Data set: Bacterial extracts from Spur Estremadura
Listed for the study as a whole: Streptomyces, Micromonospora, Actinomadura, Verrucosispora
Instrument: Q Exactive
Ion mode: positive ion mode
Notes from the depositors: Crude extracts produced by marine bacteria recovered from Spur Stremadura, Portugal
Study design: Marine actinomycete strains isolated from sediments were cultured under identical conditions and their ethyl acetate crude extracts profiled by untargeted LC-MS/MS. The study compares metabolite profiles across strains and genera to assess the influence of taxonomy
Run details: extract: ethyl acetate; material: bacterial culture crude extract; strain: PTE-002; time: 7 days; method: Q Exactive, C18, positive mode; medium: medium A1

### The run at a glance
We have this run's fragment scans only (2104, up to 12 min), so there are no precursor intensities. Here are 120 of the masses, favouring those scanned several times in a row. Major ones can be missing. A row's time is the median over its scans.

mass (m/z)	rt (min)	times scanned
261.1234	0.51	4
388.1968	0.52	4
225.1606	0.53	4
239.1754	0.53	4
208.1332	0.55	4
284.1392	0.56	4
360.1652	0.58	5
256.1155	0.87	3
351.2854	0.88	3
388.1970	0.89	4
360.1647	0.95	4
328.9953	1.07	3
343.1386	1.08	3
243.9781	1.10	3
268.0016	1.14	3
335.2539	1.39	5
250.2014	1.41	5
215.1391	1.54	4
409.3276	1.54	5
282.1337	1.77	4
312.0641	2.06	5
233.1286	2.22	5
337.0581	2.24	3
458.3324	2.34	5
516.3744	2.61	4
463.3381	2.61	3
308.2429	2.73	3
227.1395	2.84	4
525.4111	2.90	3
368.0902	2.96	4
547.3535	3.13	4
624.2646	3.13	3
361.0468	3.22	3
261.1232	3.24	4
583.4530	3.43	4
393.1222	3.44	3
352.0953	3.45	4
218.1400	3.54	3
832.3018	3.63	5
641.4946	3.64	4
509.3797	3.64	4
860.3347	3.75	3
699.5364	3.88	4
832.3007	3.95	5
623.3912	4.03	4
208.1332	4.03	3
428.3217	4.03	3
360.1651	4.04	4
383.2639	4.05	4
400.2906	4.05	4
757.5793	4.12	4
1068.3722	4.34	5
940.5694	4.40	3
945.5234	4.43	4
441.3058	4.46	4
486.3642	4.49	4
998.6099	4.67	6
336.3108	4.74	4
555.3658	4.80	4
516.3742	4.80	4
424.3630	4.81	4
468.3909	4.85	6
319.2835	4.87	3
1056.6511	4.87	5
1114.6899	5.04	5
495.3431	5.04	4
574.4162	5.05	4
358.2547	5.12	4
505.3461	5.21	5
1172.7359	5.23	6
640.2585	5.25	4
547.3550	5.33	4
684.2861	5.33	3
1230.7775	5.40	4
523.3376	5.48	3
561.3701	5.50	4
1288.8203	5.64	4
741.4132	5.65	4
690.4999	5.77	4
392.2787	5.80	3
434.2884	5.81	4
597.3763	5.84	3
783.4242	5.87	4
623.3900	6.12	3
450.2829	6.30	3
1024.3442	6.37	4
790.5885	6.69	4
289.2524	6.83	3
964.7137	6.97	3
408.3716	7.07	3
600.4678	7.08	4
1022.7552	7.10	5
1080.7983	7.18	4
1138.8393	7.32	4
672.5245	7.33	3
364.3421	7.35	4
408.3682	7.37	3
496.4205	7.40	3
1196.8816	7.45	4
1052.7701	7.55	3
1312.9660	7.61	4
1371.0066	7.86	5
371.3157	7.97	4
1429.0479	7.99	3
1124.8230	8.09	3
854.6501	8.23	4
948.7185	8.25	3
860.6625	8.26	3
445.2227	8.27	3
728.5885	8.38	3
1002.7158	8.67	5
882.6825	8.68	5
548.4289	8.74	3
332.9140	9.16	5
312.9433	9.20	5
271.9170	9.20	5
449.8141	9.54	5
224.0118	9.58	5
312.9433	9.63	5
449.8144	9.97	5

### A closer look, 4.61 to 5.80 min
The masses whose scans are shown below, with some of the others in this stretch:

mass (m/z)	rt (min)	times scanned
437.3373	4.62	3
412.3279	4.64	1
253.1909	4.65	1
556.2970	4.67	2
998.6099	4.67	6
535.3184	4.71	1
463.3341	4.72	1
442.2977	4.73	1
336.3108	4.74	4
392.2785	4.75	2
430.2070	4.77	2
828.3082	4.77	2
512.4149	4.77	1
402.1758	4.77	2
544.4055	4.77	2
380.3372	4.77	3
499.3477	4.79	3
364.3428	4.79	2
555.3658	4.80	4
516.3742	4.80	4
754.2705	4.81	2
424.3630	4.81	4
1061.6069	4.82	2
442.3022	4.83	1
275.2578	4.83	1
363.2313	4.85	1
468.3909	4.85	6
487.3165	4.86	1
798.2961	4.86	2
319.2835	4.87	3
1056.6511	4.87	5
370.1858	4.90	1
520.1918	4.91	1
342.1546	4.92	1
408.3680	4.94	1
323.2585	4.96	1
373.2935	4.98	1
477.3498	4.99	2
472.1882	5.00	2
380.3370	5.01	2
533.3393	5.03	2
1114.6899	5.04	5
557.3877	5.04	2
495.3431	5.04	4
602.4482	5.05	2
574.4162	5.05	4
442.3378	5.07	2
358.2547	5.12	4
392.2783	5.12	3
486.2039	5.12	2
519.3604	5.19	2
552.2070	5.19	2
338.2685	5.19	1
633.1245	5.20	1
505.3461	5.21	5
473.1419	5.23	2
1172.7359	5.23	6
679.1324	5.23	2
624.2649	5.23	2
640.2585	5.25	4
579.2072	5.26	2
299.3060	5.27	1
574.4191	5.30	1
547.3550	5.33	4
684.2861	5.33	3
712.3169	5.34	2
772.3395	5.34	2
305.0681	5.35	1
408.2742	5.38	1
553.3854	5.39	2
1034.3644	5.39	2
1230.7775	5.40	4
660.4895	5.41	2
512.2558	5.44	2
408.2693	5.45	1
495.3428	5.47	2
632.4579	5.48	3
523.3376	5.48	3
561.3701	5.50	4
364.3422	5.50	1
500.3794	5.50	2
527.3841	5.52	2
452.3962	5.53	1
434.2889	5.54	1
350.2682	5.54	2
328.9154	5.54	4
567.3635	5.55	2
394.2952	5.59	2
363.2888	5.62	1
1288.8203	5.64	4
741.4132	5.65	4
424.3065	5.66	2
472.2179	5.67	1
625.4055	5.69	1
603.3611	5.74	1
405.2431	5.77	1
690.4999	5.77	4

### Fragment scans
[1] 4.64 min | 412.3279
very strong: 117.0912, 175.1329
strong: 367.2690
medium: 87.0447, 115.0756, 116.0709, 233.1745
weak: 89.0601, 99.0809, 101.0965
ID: Precursor loses C2H7N to 367.2690. Small ions: 117.0912 C6H13O2+, 116.0709 C5H10NO2+, 115.0756 C6H11O2+, 87.0447 C4H7O2+.

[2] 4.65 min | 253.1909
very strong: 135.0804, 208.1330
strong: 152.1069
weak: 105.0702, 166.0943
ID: Likely formula C14H21NO2 ([M+NH4]+, ion C14H25N2O2+). (p = 0.80).
Peaks:
m/z 135.0804 C9H11O+
m/z 152.1069 C9H14NO+
m/z 208.1330 C12H18NO2+ (loss of C2H7N)

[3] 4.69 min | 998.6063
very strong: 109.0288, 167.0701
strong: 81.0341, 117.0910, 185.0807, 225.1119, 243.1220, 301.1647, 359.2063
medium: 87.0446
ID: Small ions: 117.0910 C6H13O2+, 109.0288 C6H5O2+, 87.0446 C4H7O2+, 81.0341 C5H5O+.

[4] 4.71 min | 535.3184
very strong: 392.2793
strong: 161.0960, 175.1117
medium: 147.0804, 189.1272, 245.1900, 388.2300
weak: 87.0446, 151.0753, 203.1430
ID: Ranked ion formulas (unconfirmed): C29H47N2O5S+, score 0.10.

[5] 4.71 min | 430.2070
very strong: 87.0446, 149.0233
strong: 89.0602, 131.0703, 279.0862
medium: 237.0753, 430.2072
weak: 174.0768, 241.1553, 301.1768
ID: Likely formula C20H28O9 ([M+NH4]+, ion C20H32NO9+). (p = 0.86).
Peaks:
m/z 87.0446 C4H7O2+
m/z 89.0602 C4H9O2+
m/z 131.0703 C6H11O3+
m/z 149.0233 C8H5O3+
m/z 237.0753 C12H13O5+
m/z 430.2072 C20H32NO9+ precursor

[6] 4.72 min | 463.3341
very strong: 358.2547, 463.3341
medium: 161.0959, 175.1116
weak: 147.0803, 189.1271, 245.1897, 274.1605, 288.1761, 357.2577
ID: Ranked ion formulas (unconfirmed): C30H43N2O2+, score 0.13.

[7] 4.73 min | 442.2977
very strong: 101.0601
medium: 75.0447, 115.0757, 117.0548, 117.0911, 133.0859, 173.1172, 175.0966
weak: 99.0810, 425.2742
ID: Likely formula C20H40O9 ([M+NH4]+, ion C20H44NO9+). (p = 0.87).
Peaks:
m/z 75.0447 C3H7O2+
m/z 99.0810 C6H11O+
m/z 101.0601 C5H9O2+
m/z 115.0757 C6H11O2+
m/z 117.0548 C5H9O3+
m/z 117.0911 C6H13O2+
m/z 133.0859 C6H13O3+
m/z 173.1172 C9H17O3+
m/z 175.0966 C8H15O4+
m/z 425.2742 C20H41O9+ (loss of NH3)

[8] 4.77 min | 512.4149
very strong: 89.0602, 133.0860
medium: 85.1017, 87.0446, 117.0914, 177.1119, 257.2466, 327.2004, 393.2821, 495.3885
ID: [M+NH4]+ of C26H54O8; a weak lead is Dodecylheptaglycol, CCCCCCCCCCCCOCCOCCOCCOCCOCCOCCOCCO or something close to it. (p = 0.69). Likely class: Organooxygen compounds.
Peaks:
m/z 85.1017 C6H13+
m/z 87.0446 C4H7O2+
m/z 89.0602 C4H9O2+
m/z 117.0914 C6H13O2+
m/z 133.0860 C6H13O3+
m/z 177.1119 C8H17O4+
m/z 257.2466 C16H33O2+
m/z 327.2004 C14H31O8+
m/z 495.3885 C26H55O8+ (loss of NH3)

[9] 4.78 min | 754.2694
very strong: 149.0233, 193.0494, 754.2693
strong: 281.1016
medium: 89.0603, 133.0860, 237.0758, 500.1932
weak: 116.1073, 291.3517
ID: Small ions: 133.0860 C6H13O3+, 116.1073 C6H14NO+, 89.0603 C4H9O2+. Possible markers: 89.0603 (polyethylene glycol unit). Ranked ion formulas (unconfirmed): C38H44NO15+, score 0.41.

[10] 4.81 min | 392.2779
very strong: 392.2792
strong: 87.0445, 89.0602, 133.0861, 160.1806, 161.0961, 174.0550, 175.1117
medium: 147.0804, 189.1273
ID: Small ions: 160.1806 C8H22N3+, 133.0861 C6H13O3+, 89.0602 C4H9O2+, 87.0445 C4H7O2+. Possible markers: 133.0861 (polyethylene glycol unit), 89.0602 (polyethylene glycol unit).

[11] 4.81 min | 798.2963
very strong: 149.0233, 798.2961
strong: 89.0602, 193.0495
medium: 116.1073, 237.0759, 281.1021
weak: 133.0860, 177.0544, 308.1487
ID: Small ions: 133.0860 C6H13O3+, 116.1073 C6H14NO+, 89.0602 C4H9O2+. Possible markers: 89.0602 (polyethylene glycol unit).

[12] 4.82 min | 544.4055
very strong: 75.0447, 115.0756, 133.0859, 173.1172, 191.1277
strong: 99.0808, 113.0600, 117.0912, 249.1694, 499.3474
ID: Likely formula C26H54O10 ([M+NH4]+, ion C26H58NO10+). (p = 0.86).
Peaks:
m/z 75.0447 C3H7O2+
m/z 99.0808 C6H11O+
m/z 113.0600 C6H9O2+
m/z 115.0756 C6H11O2+
m/z 117.0912 C6H13O2+
m/z 133.0859 C6H13O3+
m/z 173.1172 C9H17O3+
m/z 191.1277 C9H19O4+
m/z 249.1694 C12H25O5+
m/z 499.3474 C24H51O10+ (loss of C2H7N)

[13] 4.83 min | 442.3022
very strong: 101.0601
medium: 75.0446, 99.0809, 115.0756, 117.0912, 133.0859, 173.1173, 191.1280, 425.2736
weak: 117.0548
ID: Likely formula C20H40O9 ([M+NH4]+, ion C20H44NO9+). (p = 0.87).
Peaks:
m/z 75.0446 C3H7O2+
m/z 99.0809 C6H11O+
m/z 101.0601 C5H9O2+
m/z 115.0756 C6H11O2+
m/z 117.0548 C5H9O3+
m/z 117.0912 C6H13O2+
m/z 133.0859 C6H13O3+
m/z 173.1173 C9H17O3+
m/z 191.1280 C9H19O4+
m/z 425.2736 C20H41O9+ (loss of NH3)

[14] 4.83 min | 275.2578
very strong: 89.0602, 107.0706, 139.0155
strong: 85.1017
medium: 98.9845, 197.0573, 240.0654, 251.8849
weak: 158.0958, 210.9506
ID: Small ions: 107.0706 C4H11O3+, 89.0602 C4H9O2+, 85.1017 C6H13+. Possible markers: 89.0602 (polyethylene glycol unit).

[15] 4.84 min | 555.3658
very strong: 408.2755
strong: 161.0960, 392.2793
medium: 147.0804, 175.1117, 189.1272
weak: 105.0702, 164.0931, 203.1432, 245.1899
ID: Ranked ion formulas (unconfirmed): C29H51N2O8+, score 0.10.

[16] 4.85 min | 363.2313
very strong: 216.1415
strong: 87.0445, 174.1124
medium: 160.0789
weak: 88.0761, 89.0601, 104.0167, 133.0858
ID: Small ions: 87.0445 C4H7O2+. Ranked ion formulas (unconfirmed): C17H35N2O4S+, score 0.31.

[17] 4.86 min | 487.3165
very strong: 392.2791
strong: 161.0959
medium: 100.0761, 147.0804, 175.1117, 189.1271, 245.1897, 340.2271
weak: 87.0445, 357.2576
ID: Best ion formula, uncertain: C28H43N2O5+. (p = 0.61).
Peaks:
m/z 100.0761 C5H10NO+
m/z 147.0804 C10H11O+
m/z 161.0959 C11H13O+
m/z 175.1117 C12H15O+
m/z 189.1271 C13H17O+
m/z 245.1897 C17H25O+
m/z 340.2271 C22H30NO2+
m/z 357.2576 C27H33+
m/z 392.2791 C23H38NO4+ (loss of C5H5NO)

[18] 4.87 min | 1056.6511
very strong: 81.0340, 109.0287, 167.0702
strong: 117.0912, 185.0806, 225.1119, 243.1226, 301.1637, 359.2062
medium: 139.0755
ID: Small ions: 117.0912 C6H13O2+, 109.0287 C6H5O2+, 81.0340 C5H5O+.

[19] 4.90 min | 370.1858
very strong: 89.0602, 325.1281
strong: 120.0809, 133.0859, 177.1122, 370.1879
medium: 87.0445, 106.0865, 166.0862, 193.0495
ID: Precursor loses C2H7N to 325.1281. Ranked ion formulas (unconfirmed): C18H28NO7+, score 0.78. If C18H28NO7+: fragments: 325.1281 C16H21O7+, 193.0495 C10H9O4+, 177.1122 C8H17O4+, 166.0862 C9H12NO2+, 133.0859 C6H13O3+, 89.0602 C4H9O2+, 87.0445 C4H7O2+.

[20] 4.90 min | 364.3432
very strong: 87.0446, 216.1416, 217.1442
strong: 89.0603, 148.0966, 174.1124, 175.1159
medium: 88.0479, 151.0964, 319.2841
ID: Small ions: 148.0966 C6H14NO3+, 89.0603 C4H9O2+, 87.0446 C4H7O2+. Possible markers: 89.0603 (polyethylene glycol unit).

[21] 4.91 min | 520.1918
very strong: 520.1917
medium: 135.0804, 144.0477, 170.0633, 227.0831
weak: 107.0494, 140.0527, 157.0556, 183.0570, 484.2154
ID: Precursor loses HCl to 484.2154. Small ions: 135.0804 C9H11O+, 107.0494 C7H7O+.

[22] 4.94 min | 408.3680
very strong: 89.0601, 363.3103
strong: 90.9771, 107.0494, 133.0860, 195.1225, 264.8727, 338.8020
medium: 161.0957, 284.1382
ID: Best ion formula, uncertain: C22H50NO5+. (p = 0.58).
Possible structures for C22H46O5 [M+NH4]+ (probability):
2-[2-[2-(2-tetradecoxyethoxy)ethoxy]ethoxy]ethanol, CCCCCCCCCCCCCCOCCOCCOCCOCCO 23%
other 77%
Peaks:
m/z 107.0494 C7H7O+
m/z 195.1225 C8H19O5+
m/z 363.3103 C20H43O5+ (loss of C2H7N)

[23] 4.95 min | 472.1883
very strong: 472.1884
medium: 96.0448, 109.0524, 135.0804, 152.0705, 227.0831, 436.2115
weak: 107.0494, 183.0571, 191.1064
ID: Best ion formula, uncertain: C26H31ClNO5+. (p = 0.58).
Peaks:
m/z 96.0448 C5H6NO+
m/z 107.0494 C7H7O+
m/z 109.0524 C6H7NO+•
m/z 135.0804 C9H11O+
m/z 152.0705 C8H10NO2+
m/z 183.0571 C10H12ClO+
m/z 191.1064 C12H15O2+
m/z 227.0831 C12H16ClO2+
m/z 436.2115 C26H30NO5+ (loss of HCl)
m/z 472.1884 C26H31ClNO5+ precursor

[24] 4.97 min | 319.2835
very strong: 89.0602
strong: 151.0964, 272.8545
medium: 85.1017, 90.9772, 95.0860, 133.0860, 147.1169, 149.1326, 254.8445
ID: [M+H]+ of C18H38O4; probably Triethylene Glycol Monododecyl Ether, CCCCCCCCCCCCOCCOCCOCCO or a near isomer. A better scan would help confirm this. (p = 0.71).
Possible structures for C18H38O4 [M+H]+ (probability):
Triethylene Glycol Monododecyl Ether, CCCCCCCCCCCCOCCOCCOCCO 41%
other 59%
Peaks:
m/z 85.1017 C6H13+
m/z 95.0860 C7H11+
m/z 147.1169 C11H15+
m/z 149.1326 C11H17+
m/z 151.0964 C6H15O4+

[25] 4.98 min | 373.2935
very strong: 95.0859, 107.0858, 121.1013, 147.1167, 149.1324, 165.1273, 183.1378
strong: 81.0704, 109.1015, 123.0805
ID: Best ion formula, uncertain: C21H41O5+. (p = 0.65).
Peaks:
m/z 81.0704 C6H9+
m/z 95.0859 C7H11+
m/z 107.0858 C8H11+
m/z 109.1015 C8H13+
m/z 121.1013 C9H13+
m/z 123.0805 C8H11O+
m/z 147.1167 C11H15+
m/z 149.1324 C11H17+
m/z 165.1273 C11H17O+
m/z 183.1378 C11H19O2+

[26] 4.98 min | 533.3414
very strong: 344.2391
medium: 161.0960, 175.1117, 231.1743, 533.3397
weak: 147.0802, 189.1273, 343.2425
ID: Ranked ion formulas (unconfirmed): C30H49N2O4S+, score 0.17.

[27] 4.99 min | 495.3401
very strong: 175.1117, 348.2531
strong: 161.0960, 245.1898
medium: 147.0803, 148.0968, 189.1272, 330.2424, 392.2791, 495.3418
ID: Best ion formula, uncertain: C25H48N2NaO6+. Another ion of the same compound would help confirm this. (p = 0.64).
Peaks:
m/z 147.0803 C10H11O+
m/z 148.0968 C6H14NO3+
m/z 161.0960 C11H13O+
m/z 175.1117 C12H15O+
m/z 189.1272 C13H17O+
m/z 245.1898 C17H25O+
m/z 495.3418 C25H48N2NaO6+ precursor

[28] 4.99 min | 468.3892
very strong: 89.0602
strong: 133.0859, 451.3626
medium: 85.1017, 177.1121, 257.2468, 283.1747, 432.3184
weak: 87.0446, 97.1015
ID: Likely formula C24H50O7 ([M+NH4]+, ion C24H54NO7+). (p = 0.81). Likely class: Organooxygen compounds.
Possible structures for C24H50O7 [M+NH4]+ (probability):
Hexaethylene glycol monododecyl ether, CCCCCCCCCCCCOCCOCCOCCOCCOCCOCCO 38%
CCCCCCCCCCC(C)OCCOCCOCCOCCOCCOCCO (in silico) 5%
other 57%
Peaks:
m/z 85.1017 C6H13+
m/z 257.2468 C16H33O2+
m/z 283.1747 C12H27O7+
m/z 451.3626 C24H51O7+ (loss of NH3)

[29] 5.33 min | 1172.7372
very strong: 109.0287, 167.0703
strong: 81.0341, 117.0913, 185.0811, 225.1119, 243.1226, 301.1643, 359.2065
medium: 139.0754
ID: Small ions: 117.0913 C6H13O2+, 109.0287 C6H5O2+, 81.0341 C5H5O+.

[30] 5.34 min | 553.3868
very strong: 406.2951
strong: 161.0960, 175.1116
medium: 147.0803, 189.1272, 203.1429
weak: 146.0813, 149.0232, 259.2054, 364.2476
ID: Ranked ion formulas (unconfirmed): C30H53N2O7+, score 0.11.

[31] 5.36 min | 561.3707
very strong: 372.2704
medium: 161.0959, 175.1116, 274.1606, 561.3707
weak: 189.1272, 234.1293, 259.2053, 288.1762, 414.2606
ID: Ranked ion formulas (unconfirmed): C32H53N2O4S+, score 0.14.

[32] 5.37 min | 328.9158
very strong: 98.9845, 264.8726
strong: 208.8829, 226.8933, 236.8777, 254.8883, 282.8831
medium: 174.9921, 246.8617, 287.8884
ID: Likely inorganic or metal-containing ion. (p = 0.80)

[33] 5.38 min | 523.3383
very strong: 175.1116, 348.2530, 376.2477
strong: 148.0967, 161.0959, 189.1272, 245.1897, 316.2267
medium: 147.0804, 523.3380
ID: Small ions: 148.0967 C6H14NO3+. Ranked ion formulas (unconfirmed): C28H47N2O7+, score 0.46.

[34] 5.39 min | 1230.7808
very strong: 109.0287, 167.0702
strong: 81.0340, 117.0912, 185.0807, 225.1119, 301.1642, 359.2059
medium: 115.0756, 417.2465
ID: Small ions: 117.0912 C6H13O2+, 115.0756 C6H11O2+, 109.0287 C6H5O2+, 81.0340 C5H5O+.

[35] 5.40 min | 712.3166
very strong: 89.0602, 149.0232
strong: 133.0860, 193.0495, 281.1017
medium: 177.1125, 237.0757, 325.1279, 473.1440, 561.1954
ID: Likely formula C34H46O15 ([M+NH4]+, ion C34H50NO15+). (p = 0.70).
Peaks:
m/z 89.0602 C4H9O2+
m/z 133.0860 C6H13O3+
m/z 149.0232 C8H5O3+
m/z 177.1125 C8H17O4+
m/z 193.0495 C10H9O4+
m/z 237.0757 C12H13O5+
m/z 281.1017 C14H17O6+
m/z 325.1279 C16H21O7+

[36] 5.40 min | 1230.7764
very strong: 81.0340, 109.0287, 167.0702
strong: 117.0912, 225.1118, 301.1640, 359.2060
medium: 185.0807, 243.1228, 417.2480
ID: Small ions: 117.0912 C6H13O2+, 109.0287 C6H5O2+, 81.0340 C5H5O+.

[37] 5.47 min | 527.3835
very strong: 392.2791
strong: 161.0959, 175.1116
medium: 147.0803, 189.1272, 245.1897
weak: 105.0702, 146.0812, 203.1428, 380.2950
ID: Ranked ion formulas (unconfirmed): C32H51N2O4+, score 0.50. If C32H51N2O4+: assigned ions: 392.2791 C23H38NO4+, 380.2950 C26H38NO+, 245.1897 C17H25O+, 189.1272 C13H17O+, 175.1116 C12H15O+, 161.0959 C11H13O+, 147.0803 C10H11O+.

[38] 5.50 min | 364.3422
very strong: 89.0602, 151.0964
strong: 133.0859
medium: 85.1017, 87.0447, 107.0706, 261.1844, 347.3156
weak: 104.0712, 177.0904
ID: [M+NH4]+ of C20H42O4; a weak lead is 2-[2-(2-tetradecoxyethoxy)ethoxy]ethanol, CCCCCCCCCCCCCCOCCOCCOCCO or something close to it. (p = 0.61).
Peaks:
m/z 85.1017 C6H13+
m/z 87.0447 C4H7O2+
m/z 107.0706 C4H11O3+
m/z 151.0964 C6H15O4+
m/z 347.3156 C20H43O4+ (loss of NH3)

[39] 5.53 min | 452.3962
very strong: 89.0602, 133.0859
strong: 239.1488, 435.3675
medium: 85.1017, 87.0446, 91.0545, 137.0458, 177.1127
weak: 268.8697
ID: [M+NH4]+ of C24H50O6; a weak lead is CCCCCCCCCCCCCCOCCOCCOCCOCCOCCO or something close to it. (p = 0.52).
Possible structures for C24H50O6 [M+NH4]+ (probability):
CCCCCCCCCCCCCCOCCOCCOCCOCCOCCO 41%
other 59%
Peaks:
m/z 85.1017 C6H13+
m/z 87.0446 C4H7O2+
m/z 91.0545 C7H7+
m/z 239.1488 C10H23O6+
m/z 435.3675 C24H51O6+ (loss of NH3)

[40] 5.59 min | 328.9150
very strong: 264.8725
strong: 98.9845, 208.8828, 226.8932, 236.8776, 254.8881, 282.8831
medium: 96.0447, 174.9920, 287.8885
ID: Likely inorganic or metal-containing ion. (p = 0.80)

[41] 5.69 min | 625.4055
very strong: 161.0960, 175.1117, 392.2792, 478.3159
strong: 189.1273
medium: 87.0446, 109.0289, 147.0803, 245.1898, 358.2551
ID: Small ions: 109.0289 C6H5O2+, 87.0446 C4H7O2+. Ranked ion formulas (unconfirmed): C33H57N2O9+, score 0.31.

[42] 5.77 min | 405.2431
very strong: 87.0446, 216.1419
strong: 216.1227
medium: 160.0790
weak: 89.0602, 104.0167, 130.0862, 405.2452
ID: Small ions: 87.0446 C4H7O2+. Ranked ion formulas (unconfirmed): C19H37N2O5S+, score 0.09.

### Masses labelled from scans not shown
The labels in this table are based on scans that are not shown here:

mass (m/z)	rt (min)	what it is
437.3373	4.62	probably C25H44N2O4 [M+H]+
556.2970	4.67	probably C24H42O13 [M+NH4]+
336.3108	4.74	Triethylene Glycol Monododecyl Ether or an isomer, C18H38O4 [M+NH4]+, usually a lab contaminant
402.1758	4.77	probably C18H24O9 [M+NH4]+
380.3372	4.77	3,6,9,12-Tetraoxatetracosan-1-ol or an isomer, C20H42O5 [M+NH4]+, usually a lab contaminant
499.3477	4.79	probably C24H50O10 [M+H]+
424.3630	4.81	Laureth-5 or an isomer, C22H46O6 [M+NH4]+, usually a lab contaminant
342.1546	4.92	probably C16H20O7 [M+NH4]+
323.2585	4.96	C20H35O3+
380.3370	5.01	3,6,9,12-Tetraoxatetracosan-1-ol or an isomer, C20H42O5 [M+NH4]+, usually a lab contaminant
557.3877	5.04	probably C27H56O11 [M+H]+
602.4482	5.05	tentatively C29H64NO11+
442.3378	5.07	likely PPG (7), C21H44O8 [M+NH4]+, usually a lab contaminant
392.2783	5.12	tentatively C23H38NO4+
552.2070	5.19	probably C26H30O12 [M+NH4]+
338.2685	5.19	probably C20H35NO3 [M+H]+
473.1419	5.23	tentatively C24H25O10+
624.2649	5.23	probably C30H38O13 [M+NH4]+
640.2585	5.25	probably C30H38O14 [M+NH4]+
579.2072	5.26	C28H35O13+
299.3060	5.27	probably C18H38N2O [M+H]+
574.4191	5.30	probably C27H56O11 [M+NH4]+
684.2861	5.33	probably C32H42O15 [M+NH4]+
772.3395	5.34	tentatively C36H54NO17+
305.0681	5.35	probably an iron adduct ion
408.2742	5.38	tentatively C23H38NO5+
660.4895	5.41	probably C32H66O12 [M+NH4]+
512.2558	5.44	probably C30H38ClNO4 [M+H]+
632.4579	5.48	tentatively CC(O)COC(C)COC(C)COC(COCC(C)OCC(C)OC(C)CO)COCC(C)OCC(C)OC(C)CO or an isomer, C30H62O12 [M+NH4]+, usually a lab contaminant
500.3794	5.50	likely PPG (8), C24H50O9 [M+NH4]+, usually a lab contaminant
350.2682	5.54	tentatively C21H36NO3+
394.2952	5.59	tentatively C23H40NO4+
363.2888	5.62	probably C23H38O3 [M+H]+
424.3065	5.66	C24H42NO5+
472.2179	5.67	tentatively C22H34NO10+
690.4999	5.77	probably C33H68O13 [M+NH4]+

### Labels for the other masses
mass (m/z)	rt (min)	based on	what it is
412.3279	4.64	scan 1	unlabelled
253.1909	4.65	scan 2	probably C14H21NO2 [M+NH4]+
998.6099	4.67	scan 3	unlabelled
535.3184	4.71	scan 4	unlabelled
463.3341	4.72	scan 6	unlabelled
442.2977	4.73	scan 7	probably C20H40O9 [M+NH4]+
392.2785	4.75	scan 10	unlabelled
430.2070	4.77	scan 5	probably C20H28O9 [M+NH4]+
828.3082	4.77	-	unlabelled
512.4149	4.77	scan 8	tentatively Dodecylheptaglycol or an isomer, C26H54O8 [M+NH4]+, usually a lab contaminant
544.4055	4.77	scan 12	probably C26H54O10 [M+NH4]+
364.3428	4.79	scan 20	unlabelled
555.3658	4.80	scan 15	unlabelled
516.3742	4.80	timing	probably [M+NH4]+ of the molecule that gives 499.3477 (C24H50O10)
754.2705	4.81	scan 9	unlabelled
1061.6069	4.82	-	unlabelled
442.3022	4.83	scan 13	probably C20H40O9 [M+NH4]+
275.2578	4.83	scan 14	unlabelled
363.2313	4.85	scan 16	unlabelled
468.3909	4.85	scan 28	probably C24H50O7 [M+NH4]+
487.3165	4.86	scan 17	tentatively C28H43N2O5+
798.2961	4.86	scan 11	unlabelled
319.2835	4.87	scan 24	likely Triethylene Glycol Monododecyl Ether or an isomer, C18H38O4 [M+H]+, usually a lab contaminant
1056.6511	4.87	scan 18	unlabelled
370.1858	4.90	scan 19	unlabelled
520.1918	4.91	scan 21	unlabelled
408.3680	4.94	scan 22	tentatively C22H50NO5+
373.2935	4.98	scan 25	tentatively C21H41O5+
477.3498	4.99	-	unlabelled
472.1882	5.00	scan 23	tentatively C26H31ClNO5+
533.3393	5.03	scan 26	unlabelled
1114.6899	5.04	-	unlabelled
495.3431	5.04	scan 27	tentatively C25H48N2NaO6+
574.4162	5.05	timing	probably [M+NH4]+ of the molecule that gives 557.3877 (C27H56O11)
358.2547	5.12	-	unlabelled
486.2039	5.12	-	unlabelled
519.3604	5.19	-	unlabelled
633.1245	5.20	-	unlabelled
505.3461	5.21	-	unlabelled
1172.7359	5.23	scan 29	unlabelled
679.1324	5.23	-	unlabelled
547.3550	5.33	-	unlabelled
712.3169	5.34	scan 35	probably C34H46O15 [M+NH4]+
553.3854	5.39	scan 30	unlabelled
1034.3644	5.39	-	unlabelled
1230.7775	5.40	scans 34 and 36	unlabelled
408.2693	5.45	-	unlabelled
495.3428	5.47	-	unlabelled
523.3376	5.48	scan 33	unlabelled
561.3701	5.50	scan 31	unlabelled
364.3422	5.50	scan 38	tentatively 2-[2-(2-tetradecoxyethoxy)ethoxy]ethanol or an isomer, C20H42O4 [M+NH4]+, usually a lab contaminant
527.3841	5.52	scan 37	unlabelled
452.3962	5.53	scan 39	tentatively CCCCCCCCCCCCCCOCCOCCOCCOCCOCCO or an isomer, C24H50O6 [M+NH4]+, usually a lab contaminant
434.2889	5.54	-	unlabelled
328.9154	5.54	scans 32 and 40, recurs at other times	probably an inorganic or metal-containing ion (perhaps background, or a peak's tail)
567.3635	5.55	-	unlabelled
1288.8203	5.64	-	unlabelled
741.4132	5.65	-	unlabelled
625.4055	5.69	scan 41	unlabelled
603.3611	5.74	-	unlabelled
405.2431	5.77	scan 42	unlabelled

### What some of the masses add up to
- At 4.79 min, 2 masses probably come from one molecule, C24H50O10: 499.3477 [M+H]+ and 516.3742 [M+NH4]+.
- At 5.04 min, 2 masses probably come from one molecule, C27H56O11: 557.3877 [M+H]+ and 574.4162 [M+NH4]+.